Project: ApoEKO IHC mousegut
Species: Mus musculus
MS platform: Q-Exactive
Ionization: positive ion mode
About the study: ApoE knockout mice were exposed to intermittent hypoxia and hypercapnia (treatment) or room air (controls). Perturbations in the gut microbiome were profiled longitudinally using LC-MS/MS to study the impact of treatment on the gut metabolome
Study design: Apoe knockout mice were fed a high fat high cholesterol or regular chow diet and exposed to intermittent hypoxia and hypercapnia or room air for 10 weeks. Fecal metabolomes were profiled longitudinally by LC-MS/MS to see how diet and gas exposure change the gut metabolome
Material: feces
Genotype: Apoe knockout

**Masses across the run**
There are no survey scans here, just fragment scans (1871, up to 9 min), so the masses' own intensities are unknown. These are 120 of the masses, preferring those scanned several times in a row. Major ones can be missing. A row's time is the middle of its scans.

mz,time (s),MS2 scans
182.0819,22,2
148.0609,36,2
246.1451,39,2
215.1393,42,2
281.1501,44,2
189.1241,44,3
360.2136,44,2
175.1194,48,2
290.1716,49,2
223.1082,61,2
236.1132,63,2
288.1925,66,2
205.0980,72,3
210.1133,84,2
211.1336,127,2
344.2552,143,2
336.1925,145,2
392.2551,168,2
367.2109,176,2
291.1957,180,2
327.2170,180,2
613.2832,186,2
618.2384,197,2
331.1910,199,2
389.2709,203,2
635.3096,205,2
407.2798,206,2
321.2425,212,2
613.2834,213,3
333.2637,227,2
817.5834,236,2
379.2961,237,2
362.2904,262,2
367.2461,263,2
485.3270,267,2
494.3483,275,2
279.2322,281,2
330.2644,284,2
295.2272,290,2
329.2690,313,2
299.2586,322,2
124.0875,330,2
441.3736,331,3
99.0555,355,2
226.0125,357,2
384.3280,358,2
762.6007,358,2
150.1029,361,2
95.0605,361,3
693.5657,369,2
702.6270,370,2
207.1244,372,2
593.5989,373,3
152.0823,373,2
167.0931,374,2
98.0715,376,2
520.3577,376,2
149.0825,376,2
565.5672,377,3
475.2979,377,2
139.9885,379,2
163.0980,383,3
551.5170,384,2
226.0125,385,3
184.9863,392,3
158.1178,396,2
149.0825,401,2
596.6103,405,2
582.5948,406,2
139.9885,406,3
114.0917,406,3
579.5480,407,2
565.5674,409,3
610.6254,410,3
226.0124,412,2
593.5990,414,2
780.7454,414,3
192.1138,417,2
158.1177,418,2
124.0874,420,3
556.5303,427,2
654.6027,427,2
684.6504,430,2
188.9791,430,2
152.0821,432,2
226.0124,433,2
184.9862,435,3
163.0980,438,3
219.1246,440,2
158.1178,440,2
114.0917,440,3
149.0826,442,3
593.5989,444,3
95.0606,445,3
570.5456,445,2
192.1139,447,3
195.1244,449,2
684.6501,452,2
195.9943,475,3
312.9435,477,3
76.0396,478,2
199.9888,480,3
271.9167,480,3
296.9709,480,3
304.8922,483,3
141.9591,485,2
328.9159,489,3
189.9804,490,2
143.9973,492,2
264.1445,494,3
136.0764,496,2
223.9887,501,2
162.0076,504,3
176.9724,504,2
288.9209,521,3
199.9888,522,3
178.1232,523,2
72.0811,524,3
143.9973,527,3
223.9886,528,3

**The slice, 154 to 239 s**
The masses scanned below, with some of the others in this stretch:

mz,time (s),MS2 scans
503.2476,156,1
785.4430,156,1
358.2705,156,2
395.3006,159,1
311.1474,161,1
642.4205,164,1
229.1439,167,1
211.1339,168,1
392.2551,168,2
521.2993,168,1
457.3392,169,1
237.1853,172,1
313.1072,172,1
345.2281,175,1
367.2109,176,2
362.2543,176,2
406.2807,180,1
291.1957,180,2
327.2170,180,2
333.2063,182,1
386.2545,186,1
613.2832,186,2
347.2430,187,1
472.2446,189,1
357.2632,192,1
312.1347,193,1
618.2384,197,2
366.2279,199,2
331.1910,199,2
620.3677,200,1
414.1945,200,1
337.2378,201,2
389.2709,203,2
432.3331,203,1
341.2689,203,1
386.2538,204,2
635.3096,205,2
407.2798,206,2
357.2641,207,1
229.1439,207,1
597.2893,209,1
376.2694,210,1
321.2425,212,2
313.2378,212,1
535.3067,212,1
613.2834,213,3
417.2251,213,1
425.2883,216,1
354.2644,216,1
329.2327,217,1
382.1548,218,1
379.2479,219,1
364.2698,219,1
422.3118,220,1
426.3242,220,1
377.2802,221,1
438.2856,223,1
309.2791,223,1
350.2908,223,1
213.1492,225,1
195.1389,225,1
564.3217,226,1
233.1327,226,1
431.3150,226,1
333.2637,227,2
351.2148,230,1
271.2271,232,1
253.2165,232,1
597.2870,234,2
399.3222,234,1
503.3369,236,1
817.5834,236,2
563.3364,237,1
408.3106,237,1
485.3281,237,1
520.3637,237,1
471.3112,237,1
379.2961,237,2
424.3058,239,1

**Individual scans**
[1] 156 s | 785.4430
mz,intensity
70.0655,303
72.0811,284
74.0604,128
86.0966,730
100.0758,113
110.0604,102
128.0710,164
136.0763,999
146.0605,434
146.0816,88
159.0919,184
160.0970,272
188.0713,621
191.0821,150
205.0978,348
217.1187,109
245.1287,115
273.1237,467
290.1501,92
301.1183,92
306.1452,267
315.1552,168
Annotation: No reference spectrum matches. No formula scored well. Fragments with one fitting formula: 160.0970 C7H14NO3+, 136.0763 C8H10NO+, 86.0966 C5H12N+, 72.0811 C4H10N+, 70.0655 C4H8N+. Commonly read as 136.0763 (tyrosine immonium), 86.0966 (leucine or isoleucine immonium), 70.0655 (proline immonium), though other structures fit.

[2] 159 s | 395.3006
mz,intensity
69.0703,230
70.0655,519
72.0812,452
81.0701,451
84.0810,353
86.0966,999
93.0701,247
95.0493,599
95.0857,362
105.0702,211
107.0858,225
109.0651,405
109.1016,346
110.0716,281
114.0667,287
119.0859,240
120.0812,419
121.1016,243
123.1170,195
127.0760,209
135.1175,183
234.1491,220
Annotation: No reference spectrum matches. No formula scored well. Fragments with one fitting formula: 95.0493 C6H7O+, 86.0966 C5H12N+, 81.0701 C6H9+, 72.0812 C4H10N+, 70.0655 C4H8N+. Commonly read as 86.0966 (leucine or isoleucine immonium), 70.0655 (proline immonium), though other structures fit.

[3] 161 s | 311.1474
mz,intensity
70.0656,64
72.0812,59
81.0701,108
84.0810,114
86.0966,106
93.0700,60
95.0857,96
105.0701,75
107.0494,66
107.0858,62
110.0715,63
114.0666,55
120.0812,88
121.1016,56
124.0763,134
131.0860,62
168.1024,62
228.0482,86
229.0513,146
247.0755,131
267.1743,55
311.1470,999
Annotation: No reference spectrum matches. No formula scored well. Fragments with one fitting formula: 124.0763 C7H10NO+, 95.0857 C7H11+, 86.0966 C5H12N+, 84.0810 C5H10N+, 81.0701 C6H9+. Commonly read as 86.0966 (leucine or isoleucine immonium), 84.0810 (lysine or pipecolate immonium), though other structures fit.

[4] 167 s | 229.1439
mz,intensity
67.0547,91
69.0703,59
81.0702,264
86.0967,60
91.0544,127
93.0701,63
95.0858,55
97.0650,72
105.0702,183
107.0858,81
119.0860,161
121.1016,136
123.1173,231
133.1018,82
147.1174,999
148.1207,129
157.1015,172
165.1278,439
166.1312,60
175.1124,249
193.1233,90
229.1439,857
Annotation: Assigned ions: 165.1278 C11H17O+, 147.1174 C11H15+. Tentative: FA 12:2;O2 (C12H20O4, [M+H]+). Only the carbons, unsaturation and extra oxygens of the chain are known.

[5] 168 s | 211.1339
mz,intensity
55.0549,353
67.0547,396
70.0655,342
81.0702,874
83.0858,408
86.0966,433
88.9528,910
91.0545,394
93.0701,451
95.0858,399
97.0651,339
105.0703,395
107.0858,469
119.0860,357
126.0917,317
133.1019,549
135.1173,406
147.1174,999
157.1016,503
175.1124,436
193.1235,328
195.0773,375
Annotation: Comes out with scan 4, and together they fit one molecule, C12H20O4, as [M+H]+ there and [M+H-H2O]+ here. Going by this scan only: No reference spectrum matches. No formula scored well. Precursor loses H2O to 193.1235, 2 H2O to 175.1124, 3 H2O to 157.1016, CH2O2 + H2O to 147.1174. Fragments with one fitting formula: 157.1016 C12H13+, 147.1174 C11H15+, 133.1019 C10H13+, 107.0858 C8H11+, 81.0702 C6H9+.

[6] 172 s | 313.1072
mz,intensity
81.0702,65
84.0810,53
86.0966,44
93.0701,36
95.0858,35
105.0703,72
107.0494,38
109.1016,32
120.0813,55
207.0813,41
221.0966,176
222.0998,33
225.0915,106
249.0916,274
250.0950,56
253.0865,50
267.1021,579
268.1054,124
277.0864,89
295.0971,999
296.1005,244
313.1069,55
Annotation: Fragments: 295.0971 C18H15O4+, 267.1021 C17H15O3+. C18H17O5+; most likely C18H16O5 as [M+H]+. No structure assigned.

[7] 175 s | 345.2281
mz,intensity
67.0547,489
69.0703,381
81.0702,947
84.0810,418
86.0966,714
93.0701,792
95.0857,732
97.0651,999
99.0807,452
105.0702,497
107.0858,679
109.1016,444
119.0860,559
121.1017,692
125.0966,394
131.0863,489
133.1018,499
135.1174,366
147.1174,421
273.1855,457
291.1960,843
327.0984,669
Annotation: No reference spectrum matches. No formula scored well. Precursor loses 3 H2O to 291.1960. Fragments with one fitting formula: 97.0651 C6H9O+, 95.0857 C7H11+, 93.0701 C7H9+, 86.0966 C5H12N+, 81.0702 C6H9+. Commonly read as 86.0966 (leucine or isoleucine immonium), though other structures fit.

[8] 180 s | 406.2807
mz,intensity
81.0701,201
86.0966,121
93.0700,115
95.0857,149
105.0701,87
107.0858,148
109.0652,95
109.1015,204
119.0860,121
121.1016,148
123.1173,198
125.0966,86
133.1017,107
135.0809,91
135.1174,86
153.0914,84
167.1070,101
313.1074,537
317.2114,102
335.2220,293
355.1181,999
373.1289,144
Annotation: Peaks explained: 335.2220 C20H31O4+, 109.1015 C8H13+. C20H40NO7+; most likely C20H36O7 as [M+NH4]+. No structure assigned.

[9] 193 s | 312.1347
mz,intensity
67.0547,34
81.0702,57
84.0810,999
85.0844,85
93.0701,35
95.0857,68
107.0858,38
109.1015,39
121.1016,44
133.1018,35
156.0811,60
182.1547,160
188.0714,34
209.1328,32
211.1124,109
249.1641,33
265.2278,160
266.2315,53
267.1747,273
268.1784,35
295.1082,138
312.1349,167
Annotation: Peaks explained: 295.1082 C17H15N2O3+, 84.0810 C5H10N+. Best ion formula, uncertain: C17H18N3O3+.

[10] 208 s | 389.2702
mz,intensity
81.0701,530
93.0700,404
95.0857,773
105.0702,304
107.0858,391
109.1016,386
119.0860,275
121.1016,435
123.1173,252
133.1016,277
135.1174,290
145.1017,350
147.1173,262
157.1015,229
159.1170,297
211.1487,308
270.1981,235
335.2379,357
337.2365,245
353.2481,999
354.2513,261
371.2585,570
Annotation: Fragments: 371.2585 C24H35O3+, 353.2481 C24H33O2+, 95.0857 C7H11+, 81.0701 C6H9+. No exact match. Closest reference: Alfaxalone, CC(=O)C1CCC2C3CCC4CC(O)CCC4(C)C3C(=O)CC12C ([M+H]+ 333.2424), shifted by +56.0262 (+C3H4O). Formula C24H36O4, [M+H]+. The scaffold is a hypothesis.

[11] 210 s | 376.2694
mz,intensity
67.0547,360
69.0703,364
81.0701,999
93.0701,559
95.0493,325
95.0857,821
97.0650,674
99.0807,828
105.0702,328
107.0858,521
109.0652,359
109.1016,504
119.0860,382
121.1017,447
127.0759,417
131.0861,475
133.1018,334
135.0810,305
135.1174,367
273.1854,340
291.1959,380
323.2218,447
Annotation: Fragment formulas: 99.0807 C6H11O+, 97.0650 C6H9O+, 95.0857 C7H11+, 81.0701 C6H9+. C19H38NO6+; most likely C19H34O6 as [M+NH4]+. No structure assigned.

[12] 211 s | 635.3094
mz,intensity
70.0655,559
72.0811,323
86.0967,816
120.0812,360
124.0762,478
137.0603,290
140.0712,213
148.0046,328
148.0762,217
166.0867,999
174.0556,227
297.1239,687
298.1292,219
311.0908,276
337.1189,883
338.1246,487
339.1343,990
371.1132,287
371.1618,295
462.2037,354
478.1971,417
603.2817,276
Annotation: Assigned product ions: 339.1343 C19H19N2O4+, 337.1189 C19H17N2O4+, 297.1239 C17H17N2O3+, 166.0867 C9H12NO2+, 86.0967 C5H12N+, 70.0655 C4H8N+. C34H43N4O8+; most likely C34H42N4O8 as [M+H]+. No structure assigned. Likely class: Tetrapyrroles and derivatives.
Chance of each structure for C34H42N4O8 [M+H]+: CCC1=C(C)C(Cc2[nH]c(C3c4[nH]c(CC5NC(=O)C(C)=C5CCO)c(C)c4C(=O)C3C(=O)OC)c(CCC(=O)O)c2C)NC1=O (in silico) 0.12; other 0.88

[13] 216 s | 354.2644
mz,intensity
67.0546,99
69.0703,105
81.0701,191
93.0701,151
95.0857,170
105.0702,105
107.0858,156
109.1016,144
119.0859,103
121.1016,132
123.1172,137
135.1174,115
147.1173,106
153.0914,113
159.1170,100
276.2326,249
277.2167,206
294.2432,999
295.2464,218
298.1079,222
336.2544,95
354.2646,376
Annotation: Peaks explained: 294.2432 C18H32NO2+, 277.2167 C18H29O2+, 276.2326 C18H30NO+, 107.0858 C8H11+, 95.0857 C7H11+, 81.0701 C6H9+. Ion formula C20H36NO4+; adduct and structure open.

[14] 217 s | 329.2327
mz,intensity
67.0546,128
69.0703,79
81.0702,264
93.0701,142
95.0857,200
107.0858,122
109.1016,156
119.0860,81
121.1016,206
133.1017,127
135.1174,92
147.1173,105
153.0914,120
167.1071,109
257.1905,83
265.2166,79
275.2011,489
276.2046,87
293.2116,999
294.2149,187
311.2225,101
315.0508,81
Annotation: Assigned product ions: 293.2116 C18H29O3+, 275.2011 C18H27O2+, 121.1016 C9H13+, 109.1016 C8H13+, 95.0857 C7H11+, 81.0702 C6H9+. Ion formula C18H33O5+; adduct and structure open. Likely class: Fatty Acyls.

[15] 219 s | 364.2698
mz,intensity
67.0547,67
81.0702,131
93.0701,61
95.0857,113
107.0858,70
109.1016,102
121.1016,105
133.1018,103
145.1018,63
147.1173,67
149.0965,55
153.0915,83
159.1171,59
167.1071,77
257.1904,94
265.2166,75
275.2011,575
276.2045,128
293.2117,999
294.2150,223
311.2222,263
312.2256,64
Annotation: Fragment formulas: 293.2117 C18H29O3+, 275.2011 C18H27O2+. C18H38NO6+; most likely C18H34O6 as [M+NH4]+. No structure assigned. Likely class: Fatty Acyls.
Chance of each structure for C18H34O6 [M+NH4]+: Phloionic acid, O=C(O)CCCCCCCC(O)C(O)CCCCCCCC(=O)O 0.46; other 0.54

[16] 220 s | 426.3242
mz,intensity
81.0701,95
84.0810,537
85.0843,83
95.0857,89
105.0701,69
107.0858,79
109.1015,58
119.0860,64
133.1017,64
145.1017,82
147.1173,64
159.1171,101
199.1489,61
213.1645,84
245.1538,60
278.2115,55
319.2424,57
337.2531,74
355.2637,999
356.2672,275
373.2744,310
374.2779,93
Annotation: Fragment formulas: 373.2744 C24H37O3+, 355.2637 C24H35O2+. Ion formula C24H44NO5+; adduct and structure open. Likely class: Steroids and steroid derivatives.

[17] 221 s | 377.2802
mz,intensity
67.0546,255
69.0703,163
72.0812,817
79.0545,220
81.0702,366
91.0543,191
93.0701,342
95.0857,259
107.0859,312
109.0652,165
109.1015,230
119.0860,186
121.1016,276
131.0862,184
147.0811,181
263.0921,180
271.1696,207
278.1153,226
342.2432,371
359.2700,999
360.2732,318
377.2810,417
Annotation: Fragments: 359.2700 C22H35N2O2+, 72.0812 C4H10N+. C22H37N2O3+; most likely C22H36N2O3 as [M+H]+. No structure assigned.

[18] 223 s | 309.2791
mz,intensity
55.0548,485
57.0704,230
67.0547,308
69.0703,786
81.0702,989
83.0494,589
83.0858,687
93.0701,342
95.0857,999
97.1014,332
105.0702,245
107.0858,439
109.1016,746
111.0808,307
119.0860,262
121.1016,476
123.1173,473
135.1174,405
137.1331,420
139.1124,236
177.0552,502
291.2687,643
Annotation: Fragment formulas: 95.0857 C7H11+, 81.0702 C6H9+, 69.0703 C5H9+. Ion formula C20H37O2+; adduct and structure open.

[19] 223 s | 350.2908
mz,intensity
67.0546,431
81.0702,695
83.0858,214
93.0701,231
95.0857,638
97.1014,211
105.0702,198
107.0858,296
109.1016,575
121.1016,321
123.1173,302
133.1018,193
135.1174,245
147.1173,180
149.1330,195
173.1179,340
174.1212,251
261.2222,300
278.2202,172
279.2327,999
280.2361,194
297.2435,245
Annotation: Assigned product ions: 279.2327 C18H31O2+, 81.0702 C6H9+. C18H40NO5+; most likely C18H36O5 as [M+NH4]+. No structure assigned. Likely class: Fatty Acyls.
Chance of each structure for C18H36O5 [M+NH4]+: Isophloionolic acid, O=C(O)CCCCCCCC(O)C(O)CCCCCCCCO 0.19; other 0.81

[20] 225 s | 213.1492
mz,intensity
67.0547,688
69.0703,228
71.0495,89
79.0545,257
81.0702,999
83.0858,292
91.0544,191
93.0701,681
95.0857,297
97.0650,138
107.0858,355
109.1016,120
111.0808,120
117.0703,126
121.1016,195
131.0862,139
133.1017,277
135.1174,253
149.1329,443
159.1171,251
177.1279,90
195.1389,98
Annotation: Peaks explained: 149.1329 C11H17+, 107.0858 C8H11+, 95.0857 C7H11+, 93.0701 C7H9+, 81.0702 C6H9+, 67.0547 C5H7+. Ion formula C12H21O3+; adduct and structure open.

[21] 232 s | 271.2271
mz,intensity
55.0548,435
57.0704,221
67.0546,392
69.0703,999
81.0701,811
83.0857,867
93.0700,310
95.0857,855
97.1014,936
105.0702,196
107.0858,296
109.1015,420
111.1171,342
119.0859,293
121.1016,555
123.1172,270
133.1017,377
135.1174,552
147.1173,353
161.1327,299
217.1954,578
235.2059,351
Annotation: Assigned product ions: 97.1014 C7H13+, 83.0857 C6H11+, 69.0703 C5H9+. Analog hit: 16-hydroxypalmitic acid | O=C(O)CCCCCCCCCCCCCCCO | [M+H]+ | delta -2.0157 | -H2. Ion C16H31O3+, neutral C16H30O3. Suggests two fewer hydrogens (one more ring or double bond). The formula is firmer than the structure.

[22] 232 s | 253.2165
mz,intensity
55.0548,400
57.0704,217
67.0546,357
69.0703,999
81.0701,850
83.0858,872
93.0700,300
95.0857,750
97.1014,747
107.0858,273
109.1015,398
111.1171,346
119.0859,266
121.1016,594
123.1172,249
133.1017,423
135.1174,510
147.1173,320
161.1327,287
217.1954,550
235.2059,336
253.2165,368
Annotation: Comes out with scan 21, and together they fit one molecule, C16H30O3, as [M+H]+ there and [M+H-H2O]+ here. The ion is then C16H29O2+.

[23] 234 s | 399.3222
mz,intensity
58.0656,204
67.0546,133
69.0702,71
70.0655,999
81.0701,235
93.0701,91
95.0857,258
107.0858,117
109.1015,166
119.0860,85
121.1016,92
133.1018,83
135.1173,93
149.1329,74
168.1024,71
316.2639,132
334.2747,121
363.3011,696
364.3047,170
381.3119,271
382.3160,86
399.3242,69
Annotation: Fragment formulas: 381.3119 C22H41N2O3+, 363.3011 C22H39N2O2+, 70.0655 C4H8N+. C22H43N2O4+; most likely C22H42N2O4 as [M+H]+. No structure assigned.

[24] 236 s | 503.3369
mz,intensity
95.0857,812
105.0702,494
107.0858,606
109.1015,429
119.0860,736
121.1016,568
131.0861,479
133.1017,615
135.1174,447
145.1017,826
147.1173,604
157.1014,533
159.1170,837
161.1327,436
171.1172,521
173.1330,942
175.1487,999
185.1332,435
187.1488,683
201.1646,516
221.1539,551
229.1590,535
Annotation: Peaks explained: 175.1487 C13H19+, 173.1330 C13H17+, 159.1170 C12H15+, 145.1017 C11H13+. C30H46O6, [M+H]+: ilexgeninA or an isomer (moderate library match). C1CC(O)C(C)(C(=O)O)C2CCC3(C)C(CC=C4C5C(C(=O)O)(CCC(C)C5(C)O)CCC43C)C12C. Class: Lipids and lipid-like molecules > Prenol lipids.

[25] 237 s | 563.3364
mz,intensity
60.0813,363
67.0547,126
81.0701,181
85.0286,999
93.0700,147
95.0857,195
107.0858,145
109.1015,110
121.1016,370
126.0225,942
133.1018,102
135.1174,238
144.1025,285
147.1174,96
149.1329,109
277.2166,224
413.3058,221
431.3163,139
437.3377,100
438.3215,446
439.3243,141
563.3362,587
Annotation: Assigned ions: 438.3215 C25H44NO5+, 126.0225 C2H8NO3S+, 121.1016 C9H13+, 85.0286 C4H5O2+. C27H51N2O8S+; most likely C27H50N2O8S as [M+H]+. No structure assigned.
Chance of each structure for C27H50N2O8S [M+H]+: C[N+](C)(C)CC(CC(=O)[O-])OC(=O)CCCCCCCC=CCCCCCCCC(=O)NCCS(=O)(=O)O (in silico) 0.19; other 0.81

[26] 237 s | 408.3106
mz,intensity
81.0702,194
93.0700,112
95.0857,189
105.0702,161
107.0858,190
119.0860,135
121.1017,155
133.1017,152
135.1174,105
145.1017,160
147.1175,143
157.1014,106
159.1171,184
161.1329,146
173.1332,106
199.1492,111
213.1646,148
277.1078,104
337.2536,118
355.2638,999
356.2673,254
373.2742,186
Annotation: Assigned ions: 355.2638 C24H35O2+, 81.0702 C6H9+. Ion formula C24H42NO4+; adduct and structure open.

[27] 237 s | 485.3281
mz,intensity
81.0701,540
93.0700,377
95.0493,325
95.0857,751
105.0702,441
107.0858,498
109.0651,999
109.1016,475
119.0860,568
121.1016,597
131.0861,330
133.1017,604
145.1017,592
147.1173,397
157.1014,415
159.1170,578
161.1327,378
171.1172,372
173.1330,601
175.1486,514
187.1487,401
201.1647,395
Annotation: Comes out with scan 24, and together they fit one molecule, C30H46O6, as [M+H]+ there and [M+H-H2O]+ here. That would make the ion C30H45O5+.

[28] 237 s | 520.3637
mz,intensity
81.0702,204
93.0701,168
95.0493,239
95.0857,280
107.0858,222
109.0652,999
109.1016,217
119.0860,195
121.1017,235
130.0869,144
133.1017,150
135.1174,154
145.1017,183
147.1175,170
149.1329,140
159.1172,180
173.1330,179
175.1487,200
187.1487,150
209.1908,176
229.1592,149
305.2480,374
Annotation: Elutes with scan 24, and the two masses fit one molecule, C30H46O6, as [M+H]+ there and [M+NH4]+ here. So this ion is probably C30H50NO6+.

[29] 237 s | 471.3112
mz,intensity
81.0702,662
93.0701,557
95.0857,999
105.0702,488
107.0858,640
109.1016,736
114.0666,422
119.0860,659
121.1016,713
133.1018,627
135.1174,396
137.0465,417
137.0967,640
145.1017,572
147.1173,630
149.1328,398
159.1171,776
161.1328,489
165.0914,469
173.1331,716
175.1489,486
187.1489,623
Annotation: Assigned ions: 173.1331 C13H17+, 159.1171 C12H15+, 121.1016 C9H13+, 109.1016 C8H13+, 95.0857 C7H11+, 81.0702 C6H9+. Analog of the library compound (CC1(C(=O)O)CCC2(C)CCC3(C)C(=C2C1)CC(=O)C1C2(C)CCC(=O)C(C)(C)C2CCC13C); mass difference +1.9793, +O -CH2. That gives C29H42O5 ([M+H]+). The scaffold is a hypothesis.

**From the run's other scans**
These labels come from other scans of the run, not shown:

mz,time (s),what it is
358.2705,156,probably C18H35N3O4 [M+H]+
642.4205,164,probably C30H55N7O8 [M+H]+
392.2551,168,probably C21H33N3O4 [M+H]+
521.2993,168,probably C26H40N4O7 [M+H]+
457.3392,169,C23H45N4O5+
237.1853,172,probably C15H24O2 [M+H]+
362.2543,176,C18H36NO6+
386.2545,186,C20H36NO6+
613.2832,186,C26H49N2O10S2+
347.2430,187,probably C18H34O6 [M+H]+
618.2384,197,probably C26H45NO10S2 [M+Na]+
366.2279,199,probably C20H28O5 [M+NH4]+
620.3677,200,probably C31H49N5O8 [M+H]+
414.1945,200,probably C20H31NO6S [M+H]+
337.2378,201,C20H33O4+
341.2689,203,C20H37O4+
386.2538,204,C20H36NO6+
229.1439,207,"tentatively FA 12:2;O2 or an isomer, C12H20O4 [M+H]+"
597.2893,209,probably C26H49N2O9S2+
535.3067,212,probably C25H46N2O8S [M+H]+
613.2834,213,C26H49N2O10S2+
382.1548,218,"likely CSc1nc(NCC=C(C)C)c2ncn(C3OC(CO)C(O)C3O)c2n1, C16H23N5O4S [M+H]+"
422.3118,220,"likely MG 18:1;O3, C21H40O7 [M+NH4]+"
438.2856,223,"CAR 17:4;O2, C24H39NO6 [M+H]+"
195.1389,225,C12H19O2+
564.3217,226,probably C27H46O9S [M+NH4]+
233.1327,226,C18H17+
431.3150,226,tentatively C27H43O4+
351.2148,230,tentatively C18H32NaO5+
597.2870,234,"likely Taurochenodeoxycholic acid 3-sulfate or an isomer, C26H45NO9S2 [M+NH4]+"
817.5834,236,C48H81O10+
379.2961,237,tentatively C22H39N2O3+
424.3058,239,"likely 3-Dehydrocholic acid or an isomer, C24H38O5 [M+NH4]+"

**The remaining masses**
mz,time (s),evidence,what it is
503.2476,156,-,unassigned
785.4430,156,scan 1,unassigned
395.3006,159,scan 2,unassigned
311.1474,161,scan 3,unassigned
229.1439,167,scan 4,"tentatively FA 12:2;O2 or an isomer, C12H20O4 [M+H]+"
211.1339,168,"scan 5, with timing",probably [M+H-H2O]+ of the molecule that gives 229.1439 (tentatively FA 12:2;O2 or an isomer)
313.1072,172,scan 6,probably C18H16O5 [M+H]+
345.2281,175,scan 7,unassigned
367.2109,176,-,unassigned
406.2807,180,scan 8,probably C20H36O7 [M+NH4]+
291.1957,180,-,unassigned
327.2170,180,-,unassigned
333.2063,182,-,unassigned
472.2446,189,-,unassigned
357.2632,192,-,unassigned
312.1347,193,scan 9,tentatively C17H18N3O3+
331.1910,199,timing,probably [M+H-H2O]+ of the molecule that gives 366.2279 (C20H28O5)
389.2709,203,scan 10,probably C24H36O4 [M+H]+
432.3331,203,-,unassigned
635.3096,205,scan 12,probably C34H42N4O8 [M+H]+
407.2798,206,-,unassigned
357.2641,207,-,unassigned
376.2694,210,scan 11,probably C19H34O6 [M+NH4]+
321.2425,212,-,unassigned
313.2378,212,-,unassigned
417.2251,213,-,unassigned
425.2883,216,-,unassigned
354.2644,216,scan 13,C20H36NO4+
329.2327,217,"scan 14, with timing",probably [M+H-H2O]+ of the molecule that gives 364.2698 (C18H34O6)
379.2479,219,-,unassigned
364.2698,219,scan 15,probably C18H34O6 [M+NH4]+
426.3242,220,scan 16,C24H44NO5+
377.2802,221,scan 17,probably C22H36N2O3 [M+H]+
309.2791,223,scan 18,C20H37O2+
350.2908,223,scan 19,probably C18H36O5 [M+NH4]+
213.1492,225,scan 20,C12H21O3+
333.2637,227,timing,probably [M+H]+ of the molecule that gives 350.2908 (C18H36O5)
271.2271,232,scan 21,probably C16H30O3 [M+H]+
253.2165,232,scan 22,C16H29O2+
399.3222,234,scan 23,probably C22H42N2O4 [M+H]+
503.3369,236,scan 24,"tentatively ilexgeninA or an isomer, C30H46O6 [M+H]+"
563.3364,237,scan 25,probably C27H50N2O8S [M+H]+
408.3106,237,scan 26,C24H42NO4+
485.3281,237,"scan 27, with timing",probably [M+H-H2O]+ of the molecule that gives 503.3369 (tentatively ilexgeninA or an isomer)
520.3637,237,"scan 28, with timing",probably [M+NH4]+ of the molecule that gives 503.3369 (tentatively ilexgeninA or an isomer)
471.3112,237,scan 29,probably C29H42O5 [M+H]+

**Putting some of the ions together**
- At 167 s, 2 masses probably come from one molecule, tentatively FA 12:2;O2 or an isomer (C12H20O4): 229.1439 [M+H]+ and 211.1339 [M+H-H2O]+.
- At 199 s, 2 masses probably come from one molecule, C20H28O5: 366.2279 [M+NH4]+ and 331.1910 [M+H-H2O]+.
- At 219 s, 2 masses probably come from one molecule, C18H34O6: 364.2698 [M+NH4]+ and 329.2327 [M+H-H2O]+.
- At 223 s, 2 masses probably come from one molecule, C18H36O5: 350.2908 [M+NH4]+ and 333.2637 [M+H]+.
- At 236 s, 3 masses probably come from one molecule, tentatively ilexgeninA or an isomer (C30H46O6): 503.3369 [M+H]+, 520.3637 [M+NH4]+ and 485.3281 [M+H-H2O]+.